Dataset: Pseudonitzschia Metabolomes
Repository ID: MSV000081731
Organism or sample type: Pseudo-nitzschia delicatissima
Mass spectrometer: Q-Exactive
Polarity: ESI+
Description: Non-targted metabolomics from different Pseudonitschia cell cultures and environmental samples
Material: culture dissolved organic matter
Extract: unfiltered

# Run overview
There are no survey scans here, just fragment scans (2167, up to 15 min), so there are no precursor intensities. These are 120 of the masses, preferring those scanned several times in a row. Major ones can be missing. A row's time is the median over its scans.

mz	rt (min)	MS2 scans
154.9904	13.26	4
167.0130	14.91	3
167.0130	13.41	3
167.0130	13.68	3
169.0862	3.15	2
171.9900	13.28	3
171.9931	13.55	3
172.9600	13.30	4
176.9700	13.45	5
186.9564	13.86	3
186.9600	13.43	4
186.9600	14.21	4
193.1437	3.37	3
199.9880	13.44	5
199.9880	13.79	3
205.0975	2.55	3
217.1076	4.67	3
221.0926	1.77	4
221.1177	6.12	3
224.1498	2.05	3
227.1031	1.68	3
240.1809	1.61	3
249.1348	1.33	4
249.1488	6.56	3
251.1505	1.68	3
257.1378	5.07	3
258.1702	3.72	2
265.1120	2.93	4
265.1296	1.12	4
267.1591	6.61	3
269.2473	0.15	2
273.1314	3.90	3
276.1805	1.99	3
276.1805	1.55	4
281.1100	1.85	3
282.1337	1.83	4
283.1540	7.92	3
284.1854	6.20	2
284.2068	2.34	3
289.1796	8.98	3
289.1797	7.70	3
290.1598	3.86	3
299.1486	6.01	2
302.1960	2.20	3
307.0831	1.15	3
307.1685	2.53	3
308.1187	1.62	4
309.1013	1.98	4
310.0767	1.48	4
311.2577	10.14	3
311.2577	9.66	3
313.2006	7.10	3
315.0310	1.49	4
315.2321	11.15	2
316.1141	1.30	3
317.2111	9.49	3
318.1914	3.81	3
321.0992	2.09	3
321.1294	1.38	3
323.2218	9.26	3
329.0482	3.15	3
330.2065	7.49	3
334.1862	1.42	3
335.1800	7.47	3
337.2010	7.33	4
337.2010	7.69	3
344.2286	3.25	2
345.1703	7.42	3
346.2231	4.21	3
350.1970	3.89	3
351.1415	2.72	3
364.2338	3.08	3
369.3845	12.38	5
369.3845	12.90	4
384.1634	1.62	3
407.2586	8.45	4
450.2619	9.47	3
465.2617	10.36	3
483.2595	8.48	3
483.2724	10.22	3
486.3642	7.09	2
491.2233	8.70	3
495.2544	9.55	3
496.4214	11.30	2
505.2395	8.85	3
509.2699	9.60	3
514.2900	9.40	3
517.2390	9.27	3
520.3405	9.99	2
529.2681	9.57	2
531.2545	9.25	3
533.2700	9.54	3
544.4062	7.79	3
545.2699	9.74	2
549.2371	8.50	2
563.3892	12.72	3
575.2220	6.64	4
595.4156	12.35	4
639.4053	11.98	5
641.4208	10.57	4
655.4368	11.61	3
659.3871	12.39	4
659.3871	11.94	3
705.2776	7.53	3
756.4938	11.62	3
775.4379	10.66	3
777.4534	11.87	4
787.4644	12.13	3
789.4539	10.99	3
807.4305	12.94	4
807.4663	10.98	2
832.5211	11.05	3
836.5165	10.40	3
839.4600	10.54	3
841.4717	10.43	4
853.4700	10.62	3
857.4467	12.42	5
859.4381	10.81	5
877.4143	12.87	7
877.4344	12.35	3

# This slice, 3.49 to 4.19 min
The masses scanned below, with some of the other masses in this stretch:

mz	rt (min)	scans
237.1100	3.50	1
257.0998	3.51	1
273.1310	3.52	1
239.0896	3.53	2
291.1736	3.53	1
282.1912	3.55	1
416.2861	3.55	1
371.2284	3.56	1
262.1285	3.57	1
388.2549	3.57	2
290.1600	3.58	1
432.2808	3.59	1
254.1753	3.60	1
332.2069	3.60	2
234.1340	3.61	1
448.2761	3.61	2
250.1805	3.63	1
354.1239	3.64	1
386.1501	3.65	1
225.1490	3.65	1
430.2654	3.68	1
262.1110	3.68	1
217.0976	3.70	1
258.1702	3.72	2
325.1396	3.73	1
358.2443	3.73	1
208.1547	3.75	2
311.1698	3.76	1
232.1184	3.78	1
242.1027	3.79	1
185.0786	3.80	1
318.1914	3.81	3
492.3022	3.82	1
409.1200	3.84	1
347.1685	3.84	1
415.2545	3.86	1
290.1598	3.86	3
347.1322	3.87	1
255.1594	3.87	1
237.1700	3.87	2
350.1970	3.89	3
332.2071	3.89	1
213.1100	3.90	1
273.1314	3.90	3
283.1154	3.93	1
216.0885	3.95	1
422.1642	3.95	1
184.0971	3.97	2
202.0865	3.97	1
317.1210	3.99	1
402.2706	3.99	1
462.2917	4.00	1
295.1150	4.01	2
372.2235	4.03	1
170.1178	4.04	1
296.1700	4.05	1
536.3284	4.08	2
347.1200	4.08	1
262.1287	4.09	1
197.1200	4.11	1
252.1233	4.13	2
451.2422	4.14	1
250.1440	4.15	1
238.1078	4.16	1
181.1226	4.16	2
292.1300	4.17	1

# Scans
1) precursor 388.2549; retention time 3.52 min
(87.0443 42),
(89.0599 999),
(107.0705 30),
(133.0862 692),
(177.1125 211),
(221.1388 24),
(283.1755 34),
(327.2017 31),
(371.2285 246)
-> [M+NH4]+ of C16H34O9: Octaethylene glycol, OCCOCCOCCOCCOCCOCCOCCOCCO. Estimated probability 0.91.
Annotated peaks: 87.0443 = C4H7O2+; 89.0599 = C4H9O2+; 133.0862 = C6H13O3+; 177.1125 = C8H17O4+; 371.2285 = C16H35O9+ loss of NH3
Possible structures for C16H34O9 [M+NH4]+ (probability): Octaethylene glycol, OCCOCCOCCOCCOCCOCCOCCOCCO (91%); other (9%)

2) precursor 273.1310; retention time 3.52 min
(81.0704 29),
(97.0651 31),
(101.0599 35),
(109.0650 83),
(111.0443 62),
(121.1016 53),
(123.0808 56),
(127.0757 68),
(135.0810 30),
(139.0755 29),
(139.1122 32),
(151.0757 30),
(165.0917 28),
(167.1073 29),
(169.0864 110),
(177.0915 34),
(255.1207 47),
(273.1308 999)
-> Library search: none. Formula candidates: C11H22NaO6+ 0.64. Top candidate: [M+Na]+ of C11H22O6. Assuming C11H22NaO6+: assigned product ions: 255.1207 C11H20NaO5+, 177.0915 C11H13O2+, 169.0864 C9H13O3+, 167.1073 C10H15O2+, 165.0917 C10H13O2+, 151.0757 C9H11O2+, 139.1122 C9H15O+, 139.0755 C8H11O2+, 135.0810 C9H11O+, 127.0757 C7H11O2+, 123.0808 C8H11O+, 121.1016 C9H13+, 111.0443 C6H7O2+, 109.0650 C7H9O+, 101.0599 C5H9O2+, 97.0651 C6H9O+, 81.0704 C6H9+. Mass differences fit H2O to 255.1207.

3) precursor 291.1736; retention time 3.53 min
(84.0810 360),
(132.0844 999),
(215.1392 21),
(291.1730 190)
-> Likely formula C13H26N2O3S ([M+H]+, ion C13H27N2O3S+). Estimated probability 1.00.
Annotated peaks: 84.0810 = C5H10N+; 132.0844 = C6H14NS+ loss of C7H13NO3; 291.1730 = C13H27N2O3S+ (precursor)

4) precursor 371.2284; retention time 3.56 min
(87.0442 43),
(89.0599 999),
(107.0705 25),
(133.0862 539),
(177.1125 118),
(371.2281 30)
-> Comes out with scan 1, and together they fit one molecule, C16H34O9, as [M+NH4]+ there and [M+H]+ here. [M+H]+ of C16H34O9: Octaethylene glycol, OCCOCCOCCOCCOCCOCCOCCOCCO. Estimated probability 0.92. Likely class: Organooxygen compounds.
Annotated peaks: 87.0442 = C4H7O2+; 89.0599 = C4H9O2+; 133.0862 = C6H13O3+; 177.1125 = C8H17O4+ loss of C8H18O5; 371.2281 = C16H35O9+ (precursor)
Possible structures for C16H34O9 [M+H]+ (probability): Octaethylene glycol, OCCOCCOCCOCCOCCOCCOCCOCCO (92%); other (8%)

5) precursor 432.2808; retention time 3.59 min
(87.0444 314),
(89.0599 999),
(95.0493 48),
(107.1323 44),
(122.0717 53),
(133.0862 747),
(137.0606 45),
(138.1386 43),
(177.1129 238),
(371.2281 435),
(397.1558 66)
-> [M+NH4]+ of C18H38O10, probably Nonaethylene glycol, OCCOCCOCCOCCOCCOCCOCCOCCOCCO. Estimated probability 0.85.
Annotated peaks: 87.0444 = C4H7O2+; 89.0599 = C4H9O2+; 95.0493 = C6H7O+; 133.0862 = C6H13O3+; 137.0606 = C8H9O2+; 177.1129 = C8H17O4+; 371.2281 = C16H35O9+ loss of C2H7NO
Possible structures for C18H38O10 [M+NH4]+ (probability): Nonaethylene glycol, OCCOCCOCCOCCOCCOCCOCCOCCOCCO (85%); other (15%)

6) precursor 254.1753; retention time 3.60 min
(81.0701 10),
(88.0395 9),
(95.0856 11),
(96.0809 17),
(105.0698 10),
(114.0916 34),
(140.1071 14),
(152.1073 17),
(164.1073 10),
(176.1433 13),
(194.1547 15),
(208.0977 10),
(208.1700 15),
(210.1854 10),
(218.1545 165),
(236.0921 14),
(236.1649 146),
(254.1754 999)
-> Likely formula C14H23NO3 ([M+H]+, ion C14H24NO3+). Estimated probability 0.86.
Annotated peaks: 81.0701 = C6H9+ loss of C8H15NO3; 88.0395 = C3H6NO2+ loss of C11H18O; 95.0856 = C7H11+ loss of C7H13NO3; 96.0809 = C6H10N+ loss of C8H14O3; 105.0698 = C8H9+ loss of C6H15NO3; 114.0916 = C6H12NO+ loss of C8H12O2; 140.1071 = C8H14NO+ loss of C6H10O2; 152.1073 = C9H14NO+ loss of C5H10O2; 164.1073 = C10H14NO+ loss of C4H10O2; 176.1433 = C12H18N+ loss of C2H6O3; 194.1547 = C12H20NO+ loss of C2H4O2; 208.1700 = C13H22NO+ loss of CH2O2; 210.1854 = C13H24NO+ loss of CO2; 218.1545 = C14H20NO+ loss of 2 H2O; 236.1649 = C14H22NO2+ loss of H2O; 254.1754 = C14H24NO3+ (precursor)

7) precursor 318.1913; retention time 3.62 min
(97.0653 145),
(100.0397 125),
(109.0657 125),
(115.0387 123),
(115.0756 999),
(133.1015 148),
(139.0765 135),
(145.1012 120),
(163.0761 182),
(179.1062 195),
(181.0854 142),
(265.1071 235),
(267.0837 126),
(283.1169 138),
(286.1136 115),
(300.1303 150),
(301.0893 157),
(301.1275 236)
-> Ion formula probably C15H28NO6+. A better scan would help confirm this. Estimated probability 0.80.
Annotated peaks: 97.0653 = C6H9O+; 100.0397 = C4H6NO2+; 109.0657 = C7H9O+; 115.0387 = C5H7O3+; 115.0756 = C6H11O2+; 133.1015 = C10H13+; 139.0765 = C8H11O2+ loss of C7H17NO4; 145.1012 = C11H13+; 163.0761 = C10H11O2+

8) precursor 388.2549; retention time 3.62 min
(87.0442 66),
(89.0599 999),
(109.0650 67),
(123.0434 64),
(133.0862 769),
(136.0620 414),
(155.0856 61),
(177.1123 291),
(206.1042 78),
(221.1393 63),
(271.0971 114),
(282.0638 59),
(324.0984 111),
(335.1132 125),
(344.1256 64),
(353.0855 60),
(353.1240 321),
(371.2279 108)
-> [M+NH4]+ of C16H34O9, probably Octaethylene glycol, OCCOCCOCCOCCOCCOCCOCCOCCO. Estimated probability 0.83.
Annotated peaks: 87.0442 = C4H7O2+; 89.0599 = C4H9O2+; 109.0650 = C7H9O+; 123.0434 = C7H7O2+; 133.0862 = C6H13O3+; 155.0856 = C12H11+; 177.1123 = C8H17O4+; 371.2279 = C16H35O9+ loss of NH3
Possible structures for C16H34O9 [M+NH4]+ (probability): Octaethylene glycol, OCCOCCOCCOCCOCCOCCOCCOCCO (83%); other (17%)

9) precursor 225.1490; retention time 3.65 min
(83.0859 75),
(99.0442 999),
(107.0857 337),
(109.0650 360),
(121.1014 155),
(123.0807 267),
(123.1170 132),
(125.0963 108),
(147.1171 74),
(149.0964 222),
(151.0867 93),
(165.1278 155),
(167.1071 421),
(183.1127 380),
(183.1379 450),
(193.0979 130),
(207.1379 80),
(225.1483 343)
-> Composition C13H21O3+; not identified further. Estimated probability 1.00.
Annotated peaks: 83.0859 = C6H11+ loss of C7H10O3; 99.0442 = C5H7O2+ loss of C8H14O; 107.0857 = C8H11+ loss of C5H10O3; 109.0650 = C7H9O+ loss of C6H12O2; 121.1014 = C9H13+ loss of C4H8O3; 123.0807 = C8H11O+ loss of C5H10O2; 123.1170 = C9H15+ loss of C4H6O3; 125.0963 = C8H13O+ loss of C5H8O2; 147.1171 = C11H15+ loss of C2H6O3; 149.0964 = C10H13O+ loss of C3H8O2; 165.1278 = C11H17O+ loss of C2H4O2; 167.1071 = C10H15O2+ loss of C3H6O; 183.1379 = C11H19O2+ loss of C2H2O; 207.1379 = C13H19O2+ loss of H2O; 225.1483 = C13H21O3+ (precursor)

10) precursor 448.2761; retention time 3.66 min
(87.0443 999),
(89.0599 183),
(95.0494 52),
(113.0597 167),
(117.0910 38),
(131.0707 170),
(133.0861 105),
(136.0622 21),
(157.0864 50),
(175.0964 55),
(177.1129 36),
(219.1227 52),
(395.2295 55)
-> Ion formula probably C18H42NO11+. Estimated probability 0.66.
Annotated peaks: 87.0443 = C4H7O2+; 89.0599 = C4H9O2+; 95.0494 = C6H7O+; 113.0597 = C6H9O2+; 131.0707 = C6H11O3+; 133.0861 = C6H13O3+; 157.0864 = C8H13O3+; 175.0964 = C8H15O4+; 219.1227 = C10H19O5+; 395.2295 = C18H35O9+ loss of 2 H2O + NH3

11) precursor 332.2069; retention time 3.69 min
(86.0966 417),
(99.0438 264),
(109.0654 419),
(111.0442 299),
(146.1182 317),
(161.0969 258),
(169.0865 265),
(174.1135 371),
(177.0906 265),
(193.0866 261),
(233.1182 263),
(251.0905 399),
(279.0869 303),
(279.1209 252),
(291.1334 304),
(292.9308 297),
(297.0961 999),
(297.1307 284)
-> Ion formula probably C16H30NO6+. A better scan would help confirm this.

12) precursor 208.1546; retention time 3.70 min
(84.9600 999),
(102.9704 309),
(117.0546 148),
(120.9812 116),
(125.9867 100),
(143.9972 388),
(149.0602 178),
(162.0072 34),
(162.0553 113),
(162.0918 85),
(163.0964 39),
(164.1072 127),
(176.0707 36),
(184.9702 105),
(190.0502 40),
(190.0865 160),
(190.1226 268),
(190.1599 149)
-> Ion formula probably C9H22NO4+. This spectrum alone may not be enough to confirm it. Much of the strong signal is not assigned to this ion.

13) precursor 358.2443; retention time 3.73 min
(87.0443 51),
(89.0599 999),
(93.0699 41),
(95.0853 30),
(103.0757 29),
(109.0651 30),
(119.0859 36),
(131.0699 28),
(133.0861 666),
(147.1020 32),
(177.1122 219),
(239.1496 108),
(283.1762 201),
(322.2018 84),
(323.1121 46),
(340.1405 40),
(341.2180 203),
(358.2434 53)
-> Likely formula C15H32O8 ([M+NH4]+, ion C15H36NO8+). Estimated probability 0.96. Likely class: Organooxygen compounds.
Annotated peaks: 87.0443 = C4H7O2+; 89.0599 = C4H9O2+; 93.0699 = C7H9+; 133.0861 = C6H13O3+; 177.1122 = C8H17O4+; 239.1496 = C10H23O6+ loss of C5H13NO2; 283.1762 = C12H27O7+ loss of C3H9NO; 341.2180 = C15H33O8+ loss of NH3; 358.2434 = C15H36NO8+ (precursor)

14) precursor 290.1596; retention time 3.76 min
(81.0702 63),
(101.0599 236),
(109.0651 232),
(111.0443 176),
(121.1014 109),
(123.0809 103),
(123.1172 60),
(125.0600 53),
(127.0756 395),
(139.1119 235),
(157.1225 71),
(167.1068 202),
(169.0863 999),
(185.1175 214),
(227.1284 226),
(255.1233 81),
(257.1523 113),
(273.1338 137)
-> Composition C13H24NO6+; not identified further. Estimated probability 0.99.
Annotated peaks: 81.0702 = C6H9+; 101.0599 = C5H9O2+ loss of C8H15NO4; 109.0651 = C7H9O+ loss of C6H15NO5; 111.0443 = C6H7O2+ loss of C7H17NO4; 121.1014 = C9H13+ loss of C4H11NO6; 123.0809 = C8H11O+ loss of C5H13NO5; 123.1172 = C9H15+ loss of C4H9NO6; 125.0600 = C7H9O2+ loss of C6H15NO4; 127.0756 = C7H11O2+ loss of C6H13NO4; 139.1119 = C9H15O+ loss of C4H9NO5; 157.1225 = C9H17O2+ loss of C4H7NO4; 167.1068 = C10H15O2+ loss of C3H9NO4; 169.0863 = C9H13O3+ loss of C4H11NO3; 185.1175 = C10H17O3+ loss of C3H7NO3; 227.1284 = C12H19O4+ loss of CH5NO2; 255.1233 = C13H19O5+ loss of H2O + NH3; 273.1338 = C13H21O6+ loss of NH3

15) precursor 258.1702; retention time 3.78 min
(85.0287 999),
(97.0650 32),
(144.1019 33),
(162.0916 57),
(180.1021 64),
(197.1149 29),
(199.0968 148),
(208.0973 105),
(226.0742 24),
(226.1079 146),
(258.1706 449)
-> Fragments are those of a acylcarnitine. Mass fits CAR 6:1, C13H23NO4, as [M+H]+. The chain is known only by its carbons and double bonds.
Annotated peaks: 85.0287 = C4H5O2+ loss of C9H19NO2; 162.0916 = C10H12NO+; 180.1021 = C10H14NO2+; 199.0968 = C10H15O4+ loss of C3H9N; 258.1706 = C13H24NO4+ (precursor)

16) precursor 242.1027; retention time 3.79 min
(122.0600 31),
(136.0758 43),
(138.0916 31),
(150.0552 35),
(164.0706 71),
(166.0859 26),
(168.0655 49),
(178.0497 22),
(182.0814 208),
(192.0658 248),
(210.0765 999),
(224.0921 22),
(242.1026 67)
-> Likely formula C11H15NO5 ([M+H]+, ion C11H16NO5+). Estimated probability 0.89.
Annotated peaks: 136.0758 = C8H10NO+ loss of C3H6O4; 164.0706 = C9H10NO2+ loss of C2H6O3; 168.0655 = C8H10NO3+ loss of C3H6O2; 182.0814 = C9H12NO3+ loss of C2H4O2; 192.0658 = C10H10NO3+; 210.0765 = C10H12NO4+ loss of CH4O; 242.1026 = C11H16NO5+ (precursor)

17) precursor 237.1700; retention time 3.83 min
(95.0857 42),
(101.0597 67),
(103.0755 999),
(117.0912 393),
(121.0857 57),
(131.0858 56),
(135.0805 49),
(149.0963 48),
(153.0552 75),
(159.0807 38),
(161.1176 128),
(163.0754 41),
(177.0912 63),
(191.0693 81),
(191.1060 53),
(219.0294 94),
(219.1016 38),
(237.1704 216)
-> Likely formula C11H24O5 ([M+H]+, ion C11H25O5+). Estimated probability 0.96. Likely class: Organooxygen compounds.
Annotated peaks: 95.0857 = C7H11+; 101.0597 = C5H9O2+; 103.0755 = C5H11O2+ loss of C6H14O3; 117.0912 = C6H13O2+ loss of C5H12O3; 121.0857 = C5H13O3+ loss of C6H12O2; 135.0805 = C9H11O+; 149.0963 = C10H13O+; 161.1176 = C8H17O3+ loss of C3H8O2; 237.1704 = C11H25O5+ (precursor)

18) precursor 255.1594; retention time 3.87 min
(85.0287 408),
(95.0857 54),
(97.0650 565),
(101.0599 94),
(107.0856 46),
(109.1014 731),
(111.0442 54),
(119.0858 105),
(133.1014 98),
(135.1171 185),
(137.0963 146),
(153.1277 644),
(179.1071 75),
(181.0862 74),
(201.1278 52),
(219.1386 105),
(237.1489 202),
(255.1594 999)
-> Composition C14H23O4+; not identified further. Estimated probability 0.99.
Annotated peaks: 85.0287 = C4H5O2+ loss of C10H18O2; 95.0857 = C7H11+ loss of C7H12O4; 97.0650 = C6H9O+ loss of C8H14O3; 101.0599 = C5H9O2+ loss of C9H14O2; 107.0856 = C8H11+ loss of C6H12O4; 109.1014 = C8H13+ loss of C6H10O4; 111.0442 = C6H7O2+ loss of C8H16O2; 119.0858 = C9H11+ loss of C5H12O4; 133.1014 = C10H13+ loss of C4H10O4; 135.1171 = C10H15+ loss of C4H8O4; 137.0963 = C9H13O+ loss of C5H10O3; 153.1277 = C10H17O+ loss of C4H6O3; 179.1071 = C11H15O2+ loss of C3H8O2; 181.0862 = C10H13O3+ loss of C4H10O; 201.1278 = C14H17O+ loss of 3 H2O; 219.1386 = C14H19O2+ loss of 2 H2O; 237.1489 = C14H21O3+ loss of H2O; 255.1594 = C14H23O4+ (precursor)

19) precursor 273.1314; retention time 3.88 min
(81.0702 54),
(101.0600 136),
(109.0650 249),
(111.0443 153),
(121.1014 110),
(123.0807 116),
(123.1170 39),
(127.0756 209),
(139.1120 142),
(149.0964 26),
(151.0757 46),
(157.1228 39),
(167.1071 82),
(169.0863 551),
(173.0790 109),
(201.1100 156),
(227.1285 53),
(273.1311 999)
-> Ion formula probably C11H22NaO6+. A better scan would help confirm this. Estimated probability 0.80.
Annotated peaks: 81.0702 = C6H9+; 101.0600 = C5H9O2+ loss of C6H13NaO4; 109.0650 = C7H9O+; 111.0443 = C6H7O2+; 121.1014 = C9H13+; 123.0807 = C8H11O+; 123.1170 = C9H15+; 127.0756 = C7H11O2+; 139.1120 = C9H15O+; 149.0964 = C10H13O+; 151.0757 = C9H11O2+; 157.1228 = C9H17O2+ loss of C2H5NaO4; 167.1071 = C10H15O2+; 169.0863 = C9H13O3+; 173.0790 = C6H14NaO4+ loss of C5H8O2; 201.1100 = C8H18NaO4+ loss of C3H4O2; 273.1311 = C11H22NaO6+ (precursor)

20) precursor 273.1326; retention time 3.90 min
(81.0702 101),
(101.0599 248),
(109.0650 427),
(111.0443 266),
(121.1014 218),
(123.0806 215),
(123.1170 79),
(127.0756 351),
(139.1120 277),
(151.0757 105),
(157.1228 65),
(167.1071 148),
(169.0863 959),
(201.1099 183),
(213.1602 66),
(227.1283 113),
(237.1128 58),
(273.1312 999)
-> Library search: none. Formula candidates: C13H21O6+ 0.88. Top candidate: [M+H]+ of C13H20O6. Assuming C13H21O6+: assigned ions: 237.1128 C13H17O4+, 227.1283 C12H19O4+, 169.0863 C9H13O3+, 167.1071 C10H15O2+, 157.1228 C9H17O2+, 151.0757 C9H11O2+, 139.1120 C9H15O+, 127.0756 C7H11O2+, 123.1170 C9H15+, 123.0806 C8H11O+, 121.1014 C9H13+, 111.0443 C6H7O2+, 109.0650 C7H9O+, 101.0599 C5H9O2+, 81.0702 C6H9+. Mass differences fit CH2O2 to 227.1283, C6H10O4 to 127.0756.

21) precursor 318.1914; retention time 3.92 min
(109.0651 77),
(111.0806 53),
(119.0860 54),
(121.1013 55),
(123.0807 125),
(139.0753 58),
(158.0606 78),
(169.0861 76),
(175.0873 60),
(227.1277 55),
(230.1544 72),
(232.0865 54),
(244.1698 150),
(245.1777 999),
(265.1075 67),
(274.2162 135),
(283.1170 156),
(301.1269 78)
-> Composition C15H28NO6+; not identified further. A better scan would help confirm this.

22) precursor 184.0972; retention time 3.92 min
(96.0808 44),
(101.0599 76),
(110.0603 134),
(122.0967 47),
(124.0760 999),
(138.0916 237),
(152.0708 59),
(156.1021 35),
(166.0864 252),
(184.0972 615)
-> Likely formula C9H13NO3 ([M+H]+, ion C9H14NO3+). Estimated probability 0.91.
Annotated peaks: 96.0808 = C6H10N+ loss of C3H4O3; 101.0599 = C5H9O2+ loss of C4H5NO; 110.0603 = C6H8NO+ loss of C3H6O2; 122.0967 = C8H12N+ loss of CH2O3; 124.0760 = C7H10NO+ loss of C2H4O2; 138.0916 = C8H12NO+ loss of CH2O2; 152.0708 = C8H10NO2+ loss of CH4O; 166.0864 = C9H12NO2+ loss of H2O; 184.0972 = C9H14NO3+ (precursor)
Possible structures for C9H13NO3 [M+H]+ (probability): CC1(C)OC(=O)C2C(=O)NCCC21 (7%); O=C(O)CC12CCCN1C(=O)CC2 (in silico) (4%); other (89%)

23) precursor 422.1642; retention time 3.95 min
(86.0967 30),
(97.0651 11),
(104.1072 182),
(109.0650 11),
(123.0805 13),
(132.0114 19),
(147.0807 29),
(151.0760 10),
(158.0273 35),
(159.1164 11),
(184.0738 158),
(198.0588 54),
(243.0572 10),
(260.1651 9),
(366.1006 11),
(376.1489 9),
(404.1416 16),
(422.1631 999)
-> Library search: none. Formula candidates: C21H28NO6S+ 0.16. Fragments with one fitting formula: 151.0760 C9H11O2+, 123.0805 C8H11O+, 109.0650 C7H9O+, 104.1072 C5H14NO+, 97.0651 C6H9O+, 86.0967 C5H12N+. Possible markers: 104.1072 (choline).

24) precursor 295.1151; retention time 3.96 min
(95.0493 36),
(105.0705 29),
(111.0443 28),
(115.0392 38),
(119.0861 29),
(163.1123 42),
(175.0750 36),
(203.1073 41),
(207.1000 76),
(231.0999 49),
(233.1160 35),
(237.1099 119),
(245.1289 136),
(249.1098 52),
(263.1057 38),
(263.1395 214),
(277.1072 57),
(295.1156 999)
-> Ion formula probably C13H20NaO6+. A better scan would help confirm this. Estimated probability 0.80.
Annotated peaks: 95.0493 = C6H7O+; 105.0705 = C8H9+ loss of C5H11NaO6; 111.0443 = C6H7O2+ loss of C7H13NaO4; 115.0392 = C5H7O3+ loss of C8H13NaO3; 119.0861 = C9H11+ loss of C4H9NaO6; 163.1123 = C11H15O+ loss of C2H5NaO5; 175.0750 = C11H11O2+; 203.1073 = C13H15O2+; 207.1000 = C10H16NaO3+ loss of C3H4O3; 231.0999 = C12H16NaO3+ loss of CH2O2 + H2O; 233.1160 = C12H18NaO3+ loss of CH2O3; 237.1099 = C11H18NaO4+ loss of C2H2O2; 249.1098 = C12H18NaO4+ loss of CH2O2; 295.1156 = C13H20NaO6+ (precursor)

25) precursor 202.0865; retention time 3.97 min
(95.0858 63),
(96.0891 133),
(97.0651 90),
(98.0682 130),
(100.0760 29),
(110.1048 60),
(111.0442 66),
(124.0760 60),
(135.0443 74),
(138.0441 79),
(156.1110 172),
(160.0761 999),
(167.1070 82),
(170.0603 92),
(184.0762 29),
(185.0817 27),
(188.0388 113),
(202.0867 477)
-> Composition C12H12NO2+; not identified further. Estimated probability 0.99.
Annotated peaks: 97.0651 = C6H9O+ loss of C6H3NO; 111.0442 = C6H7O2+ loss of C6H5N; 135.0443 = C8H7O2+ loss of C4H5N; 160.0761 = C10H10NO+ loss of C2H2O; 170.0603 = C11H8NO+ loss of CH4O; 202.0867 = C12H12NO2+ (precursor)

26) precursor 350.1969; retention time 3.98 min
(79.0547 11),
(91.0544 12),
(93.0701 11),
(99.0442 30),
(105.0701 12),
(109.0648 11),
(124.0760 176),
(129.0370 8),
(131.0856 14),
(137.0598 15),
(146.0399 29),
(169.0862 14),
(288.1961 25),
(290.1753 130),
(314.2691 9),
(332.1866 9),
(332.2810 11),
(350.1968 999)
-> Ion formula probably C19H28NO5+. Estimated probability 0.86.
Annotated peaks: 79.0547 = C6H7+; 91.0544 = C7H7+; 93.0701 = C7H9+; 99.0442 = C5H7O2+; 105.0701 = C8H9+; 109.0648 = C7H9O+; 124.0760 = C7H10NO+; 131.0856 = C10H11+; 137.0598 = C8H9O2+; 169.0862 = C9H13O3+ loss of C10H15NO2; 288.1961 = C18H26NO2+ loss of CH2O3; 290.1753 = C17H24NO3+ loss of C2H4O2; 332.1866 = C19H26NO4+ loss of H2O; 350.1968 = C19H28NO5+ (precursor)

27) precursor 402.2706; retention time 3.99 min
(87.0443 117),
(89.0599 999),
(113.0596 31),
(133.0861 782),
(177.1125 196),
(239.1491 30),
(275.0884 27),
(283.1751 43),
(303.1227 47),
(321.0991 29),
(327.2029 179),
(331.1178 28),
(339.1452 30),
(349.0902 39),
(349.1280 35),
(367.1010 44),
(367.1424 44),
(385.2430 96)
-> Likely formula C17H36O9 ([M+NH4]+, ion C17H40NO9+). Estimated probability 0.98.
Annotated peaks: 87.0443 = C4H7O2+; 89.0599 = C4H9O2+; 133.0861 = C6H13O3+; 177.1125 = C8H17O4+; 283.1751 = C12H27O7+ loss of C5H13NO2; 327.2029 = C14H31O8+ loss of C3H9NO; 385.2430 = C17H37O9+ loss of NH3

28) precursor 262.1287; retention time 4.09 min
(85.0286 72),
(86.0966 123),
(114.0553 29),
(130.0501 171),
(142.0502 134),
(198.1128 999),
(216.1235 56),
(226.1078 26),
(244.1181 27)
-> Likely formula C11H19NO6 ([M+H]+, ion C11H20NO6+). Estimated probability 1.00.
Annotated peaks: 85.0286 = C4H5O2+ loss of C7H15NO4; 86.0966 = C5H12N+ loss of C6H8O6; 130.0501 = C5H8NO3+ loss of C6H12O3; 142.0502 = C6H8NO3+ loss of C5H12O3; 198.1128 = C10H16NO3+ loss of CH2O2 + H2O; 216.1235 = C10H18NO4+ loss of CH2O2

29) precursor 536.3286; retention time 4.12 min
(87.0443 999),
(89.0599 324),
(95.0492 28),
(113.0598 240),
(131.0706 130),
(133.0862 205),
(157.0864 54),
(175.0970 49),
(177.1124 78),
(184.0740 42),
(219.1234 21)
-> Likely formula C22H46O13 ([M+NH4]+, ion C22H50NO13+). Estimated probability 0.84.
Annotated peaks: 87.0443 = C4H7O2+; 89.0599 = C4H9O2+; 113.0598 = C6H9O2+; 131.0706 = C6H11O3+; 133.0862 = C6H13O3+; 157.0864 = C8H13O3+; 175.0970 = C8H15O4+; 177.1124 = C8H17O4+

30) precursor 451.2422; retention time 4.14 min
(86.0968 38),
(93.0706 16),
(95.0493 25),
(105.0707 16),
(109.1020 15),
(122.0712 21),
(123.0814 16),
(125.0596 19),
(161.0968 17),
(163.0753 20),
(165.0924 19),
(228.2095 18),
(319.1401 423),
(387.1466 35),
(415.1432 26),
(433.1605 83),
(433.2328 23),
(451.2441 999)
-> Likely formula C21H36N2O7 ([M+Na]+, ion C21H36N2NaO7+). Another ion of the same compound would help confirm this. Estimated probability 0.91.
Annotated peaks: 86.0968 = C5H12N+; 95.0493 = C6H7O+; 125.0596 = C7H9O2+; 161.0968 = C11H13O+; 163.0753 = C10H11O2+; 319.1401 = C15H22NNaO5+•; 433.2328 = C21H34N2NaO6+ loss of H2O; 451.2441 = C21H36N2NaO7+ (precursor)

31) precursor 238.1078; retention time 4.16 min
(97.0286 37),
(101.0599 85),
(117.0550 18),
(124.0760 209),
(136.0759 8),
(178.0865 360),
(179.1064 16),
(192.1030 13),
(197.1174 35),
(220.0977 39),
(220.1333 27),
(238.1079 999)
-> Composition C12H16NO4+; not identified further. Estimated probability 1.00.
Annotated peaks: 97.0286 = C5H5O2+ loss of C7H11NO2; 101.0599 = C5H9O2+ loss of C7H7NO2; 117.0550 = C5H9O3+ loss of C7H7NO; 124.0760 = C7H10NO+ loss of C5H6O3; 178.0865 = C10H12NO2+ loss of C2H4O2; 179.1064 = C11H15O2+ loss of CHNO2; 220.0977 = C12H14NO3+ loss of H2O; 238.1079 = C12H16NO4+ (precursor)

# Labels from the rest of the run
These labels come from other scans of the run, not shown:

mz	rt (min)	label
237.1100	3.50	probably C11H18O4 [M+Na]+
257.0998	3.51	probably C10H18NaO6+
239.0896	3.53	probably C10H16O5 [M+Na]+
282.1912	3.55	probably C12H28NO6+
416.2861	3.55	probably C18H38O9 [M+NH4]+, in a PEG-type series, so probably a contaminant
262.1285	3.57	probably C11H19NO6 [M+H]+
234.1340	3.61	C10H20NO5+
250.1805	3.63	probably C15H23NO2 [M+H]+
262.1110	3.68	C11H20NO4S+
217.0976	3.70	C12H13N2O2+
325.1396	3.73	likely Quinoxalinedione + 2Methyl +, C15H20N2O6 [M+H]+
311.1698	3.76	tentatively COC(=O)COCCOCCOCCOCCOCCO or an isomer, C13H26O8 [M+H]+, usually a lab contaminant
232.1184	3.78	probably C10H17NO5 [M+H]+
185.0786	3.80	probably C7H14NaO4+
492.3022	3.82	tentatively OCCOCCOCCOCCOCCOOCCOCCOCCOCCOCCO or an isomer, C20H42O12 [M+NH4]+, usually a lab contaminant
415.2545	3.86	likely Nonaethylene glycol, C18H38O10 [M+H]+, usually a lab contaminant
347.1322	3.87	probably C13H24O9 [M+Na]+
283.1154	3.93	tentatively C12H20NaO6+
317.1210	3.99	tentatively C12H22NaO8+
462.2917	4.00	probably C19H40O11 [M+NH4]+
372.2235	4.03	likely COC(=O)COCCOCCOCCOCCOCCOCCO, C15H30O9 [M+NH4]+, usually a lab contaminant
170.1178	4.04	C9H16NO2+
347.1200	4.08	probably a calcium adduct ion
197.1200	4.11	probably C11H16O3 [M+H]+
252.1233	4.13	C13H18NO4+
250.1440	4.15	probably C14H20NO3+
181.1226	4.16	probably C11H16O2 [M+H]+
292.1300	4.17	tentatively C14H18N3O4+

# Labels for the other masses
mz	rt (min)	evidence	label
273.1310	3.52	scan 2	unknown
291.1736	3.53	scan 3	probably C13H26N2O3S [M+H]+
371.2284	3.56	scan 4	Octaethylene glycol, C16H34O9 [M+H]+, usually a lab contaminant
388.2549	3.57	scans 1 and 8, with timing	probably [M+NH4]+ of the molecule that gives 371.2284 (Octaethylene glycol), usually a lab contaminant
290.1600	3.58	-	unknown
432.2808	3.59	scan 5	likely Nonaethylene glycol, C18H38O10 [M+NH4]+, usually a lab contaminant
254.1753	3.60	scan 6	probably C14H23NO3 [M+H]+
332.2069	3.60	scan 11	tentatively C16H30NO6+
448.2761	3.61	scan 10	tentatively C18H42NO11+, in a PEG-type series, so probably a contaminant
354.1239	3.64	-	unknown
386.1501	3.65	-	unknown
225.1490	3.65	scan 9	C13H21O3+
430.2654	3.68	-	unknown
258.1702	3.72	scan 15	CAR 6:1, C13H23NO4 [M+H]+
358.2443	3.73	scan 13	probably C15H32O8 [M+NH4]+
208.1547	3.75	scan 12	tentatively C9H22NO4+ (the spectrum may be mixed)
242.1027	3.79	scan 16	probably C11H15NO5 [M+H]+
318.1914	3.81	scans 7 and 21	tentatively C15H28NO6+
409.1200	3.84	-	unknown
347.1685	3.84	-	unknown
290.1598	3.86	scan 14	C13H24NO6+
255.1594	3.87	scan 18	C14H23O4+
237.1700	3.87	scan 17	probably C11H24O5 [M+H]+
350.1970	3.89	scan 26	tentatively C19H28NO5+
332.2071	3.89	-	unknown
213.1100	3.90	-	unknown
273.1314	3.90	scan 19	tentatively C11H22NaO6+
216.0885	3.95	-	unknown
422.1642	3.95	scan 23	unknown
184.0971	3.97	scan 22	probably C9H13NO3 [M+H]+
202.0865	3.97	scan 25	C12H12NO2+
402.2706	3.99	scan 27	probably C17H36O9 [M+NH4]+
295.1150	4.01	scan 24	tentatively C13H20NaO6+
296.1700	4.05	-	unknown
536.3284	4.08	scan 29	probably C22H46O13 [M+NH4]+, in a PEG-type series, so probably a contaminant
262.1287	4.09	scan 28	probably C11H19NO6 [M+H]+
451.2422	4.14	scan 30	probably C21H36N2O7 [M+Na]+
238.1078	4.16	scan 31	C12H16NO4+

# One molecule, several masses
- At 3.56 min, 2 masses probably come from one molecule, Octaethylene glycol (C16H34O9), usually a lab contaminant: 371.2284 [M+H]+ and 388.2549 [M+NH4]+.